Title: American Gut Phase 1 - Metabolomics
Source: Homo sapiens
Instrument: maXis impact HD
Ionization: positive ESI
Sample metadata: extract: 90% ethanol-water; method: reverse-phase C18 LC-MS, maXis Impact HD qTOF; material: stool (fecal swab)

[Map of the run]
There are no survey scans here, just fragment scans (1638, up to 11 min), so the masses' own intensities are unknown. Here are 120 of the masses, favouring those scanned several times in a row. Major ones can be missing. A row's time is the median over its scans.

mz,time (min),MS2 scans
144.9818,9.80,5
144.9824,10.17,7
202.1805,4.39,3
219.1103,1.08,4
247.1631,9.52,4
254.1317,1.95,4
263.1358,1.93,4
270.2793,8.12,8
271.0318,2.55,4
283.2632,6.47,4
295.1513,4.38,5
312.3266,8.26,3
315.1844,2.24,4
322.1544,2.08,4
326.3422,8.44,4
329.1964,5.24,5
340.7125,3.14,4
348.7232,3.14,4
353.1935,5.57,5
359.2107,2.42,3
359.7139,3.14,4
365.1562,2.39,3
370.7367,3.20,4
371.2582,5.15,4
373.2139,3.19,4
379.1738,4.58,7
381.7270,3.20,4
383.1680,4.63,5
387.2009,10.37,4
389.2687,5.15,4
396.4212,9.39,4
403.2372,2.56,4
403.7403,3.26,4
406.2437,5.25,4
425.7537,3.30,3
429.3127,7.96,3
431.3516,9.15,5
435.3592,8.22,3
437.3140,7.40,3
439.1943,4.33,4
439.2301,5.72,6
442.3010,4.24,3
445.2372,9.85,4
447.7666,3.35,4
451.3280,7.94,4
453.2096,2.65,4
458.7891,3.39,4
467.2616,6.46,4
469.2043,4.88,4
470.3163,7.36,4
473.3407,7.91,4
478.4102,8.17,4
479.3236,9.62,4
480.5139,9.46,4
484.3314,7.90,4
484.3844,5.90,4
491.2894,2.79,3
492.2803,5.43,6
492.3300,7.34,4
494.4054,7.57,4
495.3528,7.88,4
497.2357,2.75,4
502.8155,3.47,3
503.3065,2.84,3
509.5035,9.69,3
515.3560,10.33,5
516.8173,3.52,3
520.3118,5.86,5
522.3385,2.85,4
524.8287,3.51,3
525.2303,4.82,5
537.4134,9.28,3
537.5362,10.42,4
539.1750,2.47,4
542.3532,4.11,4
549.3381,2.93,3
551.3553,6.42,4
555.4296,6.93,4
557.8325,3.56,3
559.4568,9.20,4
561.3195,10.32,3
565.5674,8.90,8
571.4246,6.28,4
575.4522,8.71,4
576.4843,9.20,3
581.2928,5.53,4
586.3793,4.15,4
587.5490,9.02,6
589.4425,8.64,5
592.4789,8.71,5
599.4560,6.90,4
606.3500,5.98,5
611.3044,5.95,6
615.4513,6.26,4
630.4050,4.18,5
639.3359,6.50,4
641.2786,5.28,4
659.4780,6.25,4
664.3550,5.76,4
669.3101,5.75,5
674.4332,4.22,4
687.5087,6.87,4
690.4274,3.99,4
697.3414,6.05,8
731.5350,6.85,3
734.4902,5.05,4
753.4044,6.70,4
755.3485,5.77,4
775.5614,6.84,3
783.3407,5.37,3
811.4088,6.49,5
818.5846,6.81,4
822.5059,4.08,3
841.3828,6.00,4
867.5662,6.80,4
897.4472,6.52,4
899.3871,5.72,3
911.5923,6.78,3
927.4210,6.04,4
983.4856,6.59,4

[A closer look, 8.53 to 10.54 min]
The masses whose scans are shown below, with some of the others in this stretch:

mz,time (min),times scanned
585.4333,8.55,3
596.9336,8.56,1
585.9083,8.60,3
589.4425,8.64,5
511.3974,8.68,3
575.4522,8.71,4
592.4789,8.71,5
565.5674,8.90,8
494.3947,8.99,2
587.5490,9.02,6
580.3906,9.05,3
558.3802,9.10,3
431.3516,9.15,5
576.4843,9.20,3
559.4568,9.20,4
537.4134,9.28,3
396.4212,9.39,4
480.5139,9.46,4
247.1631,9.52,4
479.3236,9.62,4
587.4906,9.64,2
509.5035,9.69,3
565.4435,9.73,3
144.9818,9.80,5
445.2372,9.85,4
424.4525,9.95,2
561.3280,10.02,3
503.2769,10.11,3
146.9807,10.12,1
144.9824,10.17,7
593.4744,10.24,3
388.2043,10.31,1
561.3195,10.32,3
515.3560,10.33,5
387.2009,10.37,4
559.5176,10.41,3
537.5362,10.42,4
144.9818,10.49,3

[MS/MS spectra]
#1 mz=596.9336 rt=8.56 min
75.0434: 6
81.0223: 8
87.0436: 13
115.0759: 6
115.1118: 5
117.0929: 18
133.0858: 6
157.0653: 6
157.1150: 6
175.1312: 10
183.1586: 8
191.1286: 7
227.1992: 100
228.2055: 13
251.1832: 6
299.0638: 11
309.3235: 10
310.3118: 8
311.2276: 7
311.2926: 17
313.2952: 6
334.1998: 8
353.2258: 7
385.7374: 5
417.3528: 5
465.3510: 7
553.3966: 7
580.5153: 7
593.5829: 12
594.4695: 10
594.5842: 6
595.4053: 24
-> Small ions: 115.1118 C7H15O+, 115.0759 C6H11O2+, 87.0436 C4H7O2+, 75.0434 C3H7O2+.

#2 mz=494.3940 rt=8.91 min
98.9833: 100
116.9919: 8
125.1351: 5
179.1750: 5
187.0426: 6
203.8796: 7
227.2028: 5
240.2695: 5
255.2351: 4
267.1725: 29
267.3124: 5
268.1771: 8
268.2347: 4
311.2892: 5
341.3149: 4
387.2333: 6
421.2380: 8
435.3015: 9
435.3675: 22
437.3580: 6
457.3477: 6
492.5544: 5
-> Best ion formula, uncertain: C26H57NO5P+. This scan alone may not settle the call. (p = 0.76).
Peaks:
  98.9833 H4O4P+
  240.2695 C16H34N+

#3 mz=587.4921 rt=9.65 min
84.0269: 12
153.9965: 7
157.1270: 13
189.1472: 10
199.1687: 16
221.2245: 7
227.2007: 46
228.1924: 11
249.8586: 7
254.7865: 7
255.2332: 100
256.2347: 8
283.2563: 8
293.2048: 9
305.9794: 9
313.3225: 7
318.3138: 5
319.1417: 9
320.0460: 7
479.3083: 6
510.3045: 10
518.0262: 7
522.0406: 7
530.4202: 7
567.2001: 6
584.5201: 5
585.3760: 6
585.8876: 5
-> Best ion formula, uncertain: C34H67O7+. This scan alone may not settle the call.

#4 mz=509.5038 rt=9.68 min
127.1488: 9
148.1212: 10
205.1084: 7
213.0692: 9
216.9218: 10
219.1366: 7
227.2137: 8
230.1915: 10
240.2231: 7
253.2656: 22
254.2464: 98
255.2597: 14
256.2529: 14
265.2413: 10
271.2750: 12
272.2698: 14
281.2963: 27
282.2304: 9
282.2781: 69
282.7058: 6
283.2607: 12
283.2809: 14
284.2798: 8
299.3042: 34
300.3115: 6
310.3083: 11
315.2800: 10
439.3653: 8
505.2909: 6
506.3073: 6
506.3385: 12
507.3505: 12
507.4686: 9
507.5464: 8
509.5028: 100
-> Best ion formula, uncertain: C32H65N2O2+. (p = 0.58).
Peaks:
  127.1488 C9H19+
  254.2464 C16H32NO+
  271.2750 C16H35N2O+
  281.2963 C18H37N2+
  282.2781 C18H36NO+
  299.3042 C18H39N2O+
  310.3083 C20H40NO+
  509.5028 precursor

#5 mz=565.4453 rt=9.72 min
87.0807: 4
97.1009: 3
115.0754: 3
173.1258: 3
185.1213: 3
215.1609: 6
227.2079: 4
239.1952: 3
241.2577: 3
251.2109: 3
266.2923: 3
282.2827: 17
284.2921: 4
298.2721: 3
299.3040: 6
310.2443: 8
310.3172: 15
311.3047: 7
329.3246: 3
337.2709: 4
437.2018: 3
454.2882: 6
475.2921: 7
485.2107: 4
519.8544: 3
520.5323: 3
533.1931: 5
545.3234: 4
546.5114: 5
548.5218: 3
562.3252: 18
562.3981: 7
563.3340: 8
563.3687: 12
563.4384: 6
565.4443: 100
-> Best ion formula, uncertain: C32H62NaO6+. This ion alone may not settle the call.

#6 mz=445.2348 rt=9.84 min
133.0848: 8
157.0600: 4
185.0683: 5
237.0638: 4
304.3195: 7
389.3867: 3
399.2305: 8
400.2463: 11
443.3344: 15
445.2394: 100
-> Mass differences fit CH2O2 to 399.2305. Small ions: 157.0600 C6H9N2O3+.

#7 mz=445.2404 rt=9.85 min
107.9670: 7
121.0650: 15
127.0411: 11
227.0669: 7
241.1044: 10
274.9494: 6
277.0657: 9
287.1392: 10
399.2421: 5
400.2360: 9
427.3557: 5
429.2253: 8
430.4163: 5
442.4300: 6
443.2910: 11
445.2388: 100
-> [M+H]+ of C27H29FN4O; a weak lead is Desmethylastemizole, Oc1ccc(CCN2CCC(Nc3nc4ccccc4n3Cc3ccc(F)cc3)CC2)cc1 or something close to it.

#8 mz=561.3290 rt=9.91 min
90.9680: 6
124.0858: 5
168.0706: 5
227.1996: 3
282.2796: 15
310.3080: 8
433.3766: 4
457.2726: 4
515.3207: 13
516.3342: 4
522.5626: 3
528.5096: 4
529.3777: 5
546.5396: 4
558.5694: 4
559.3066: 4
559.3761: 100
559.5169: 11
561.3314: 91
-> Mass differences fit CH2O2 to 515.3207. Small ions: 124.0858 C6H10N3+.

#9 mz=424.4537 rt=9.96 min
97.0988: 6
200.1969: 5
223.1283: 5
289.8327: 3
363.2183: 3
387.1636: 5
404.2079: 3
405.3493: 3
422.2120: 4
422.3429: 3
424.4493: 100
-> Best ion formula, uncertain: C28H58NO+. This scan alone may not settle the call.

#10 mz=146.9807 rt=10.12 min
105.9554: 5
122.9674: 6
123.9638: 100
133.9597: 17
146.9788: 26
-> Reads as inorganic or metal-containing ion. (p = 0.80)

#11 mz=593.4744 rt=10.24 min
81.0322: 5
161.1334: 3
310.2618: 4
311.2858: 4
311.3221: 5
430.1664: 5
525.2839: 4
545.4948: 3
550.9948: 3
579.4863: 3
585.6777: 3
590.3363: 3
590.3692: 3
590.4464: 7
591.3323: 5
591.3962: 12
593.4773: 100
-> Best ion formula, uncertain: C36H65O6+. This scan alone may not settle the call.

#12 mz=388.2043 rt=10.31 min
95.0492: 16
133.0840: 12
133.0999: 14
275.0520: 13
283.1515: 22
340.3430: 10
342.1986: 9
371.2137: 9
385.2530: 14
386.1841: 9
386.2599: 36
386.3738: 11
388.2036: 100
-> Mass differences fit CH2O2 to 342.1986. Small ions: 95.0492 C6H7O+.

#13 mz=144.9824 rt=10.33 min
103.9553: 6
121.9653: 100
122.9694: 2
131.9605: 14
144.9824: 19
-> Reads as inorganic or metal-containing ion. (p = 0.80)

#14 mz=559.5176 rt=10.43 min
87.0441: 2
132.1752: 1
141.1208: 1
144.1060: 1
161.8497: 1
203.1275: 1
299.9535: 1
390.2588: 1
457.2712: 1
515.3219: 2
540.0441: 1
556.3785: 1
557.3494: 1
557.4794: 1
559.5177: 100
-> Best ion formula, uncertain: C34H68N2NaO2+. This ion alone may not settle the call.

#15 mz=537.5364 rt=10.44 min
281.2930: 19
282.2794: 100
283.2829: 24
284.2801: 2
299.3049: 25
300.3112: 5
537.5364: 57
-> [M+H]+ of C34H68N2O2; a weak lead is N-[2-(hexadecanoylamino)ethyl]hexadecanamide, CCCCCCCCCCCCCCCC(=O)NCCNC(=O)CCCCCCCCCCCCCCC or something close to it. (p = 0.68). Class: Fatty Acyls.
Peaks:
  281.2930 C18H37N2+
  282.2794 C18H36NO+
  299.3049 C18H39N2O+
  537.5364 precursor

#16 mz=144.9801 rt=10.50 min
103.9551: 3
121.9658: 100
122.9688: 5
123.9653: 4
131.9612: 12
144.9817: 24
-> Reads as inorganic or metal-containing ion. (p = 0.80)

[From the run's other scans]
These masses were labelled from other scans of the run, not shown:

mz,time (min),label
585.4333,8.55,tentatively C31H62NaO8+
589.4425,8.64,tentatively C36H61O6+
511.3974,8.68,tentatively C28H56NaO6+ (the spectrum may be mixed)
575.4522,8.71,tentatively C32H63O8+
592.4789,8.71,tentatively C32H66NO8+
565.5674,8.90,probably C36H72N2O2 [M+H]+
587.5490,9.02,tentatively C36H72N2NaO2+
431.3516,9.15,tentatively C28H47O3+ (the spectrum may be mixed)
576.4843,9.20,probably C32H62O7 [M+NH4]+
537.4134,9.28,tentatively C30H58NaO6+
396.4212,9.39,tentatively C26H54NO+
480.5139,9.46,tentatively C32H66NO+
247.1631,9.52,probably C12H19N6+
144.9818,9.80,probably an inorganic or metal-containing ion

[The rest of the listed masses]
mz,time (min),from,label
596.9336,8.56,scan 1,unassigned
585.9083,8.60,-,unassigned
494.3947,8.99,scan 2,tentatively C26H57NO5P+
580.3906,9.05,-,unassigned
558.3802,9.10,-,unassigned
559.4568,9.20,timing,probably [M+H]+ of the molecule that gives 576.4843 (C32H62O7)
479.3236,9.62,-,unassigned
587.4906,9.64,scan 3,tentatively C34H67O7+
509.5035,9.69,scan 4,tentatively C32H65N2O2+
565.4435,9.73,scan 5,tentatively C32H62NaO6+
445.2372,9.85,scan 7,"tentatively Desmethylastemizole or an isomer, C27H29FN4O [M+H]+"
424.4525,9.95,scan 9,tentatively C28H58NO+
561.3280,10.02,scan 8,unassigned
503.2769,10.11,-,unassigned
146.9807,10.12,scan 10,probably an inorganic or metal-containing ion
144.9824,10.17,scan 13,probably an inorganic or metal-containing ion
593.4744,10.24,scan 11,tentatively C36H65O6+
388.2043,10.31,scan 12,unassigned
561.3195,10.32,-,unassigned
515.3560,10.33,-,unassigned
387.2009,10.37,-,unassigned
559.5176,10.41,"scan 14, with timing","probably [M+Na]+ of the molecule that gives 537.5362 (tentatively N-[2-(hexadecanoylamino)ethyl]hexadecanamide or an isomer), usually a lab contaminant"
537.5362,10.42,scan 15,"tentatively N-[2-(hexadecanoylamino)ethyl]hexadecanamide or an isomer, C34H68N2O2 [M+H]+, usually a lab contaminant"
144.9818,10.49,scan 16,probably an inorganic or metal-containing ion

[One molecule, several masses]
- At 9.20 min, 2 masses probably come from one molecule, C32H62O7: 576.4843 [M+NH4]+ and 559.4568 [M+H]+.
- At 10.42 min, 2 masses probably come from one molecule, tentatively N-[2-(hexadecanoylamino)ethyl]hexadecanamide or an isomer (C34H68N2O2), usually a lab contaminant: 537.5362 [M+H]+ and 559.5176 [M+Na]+.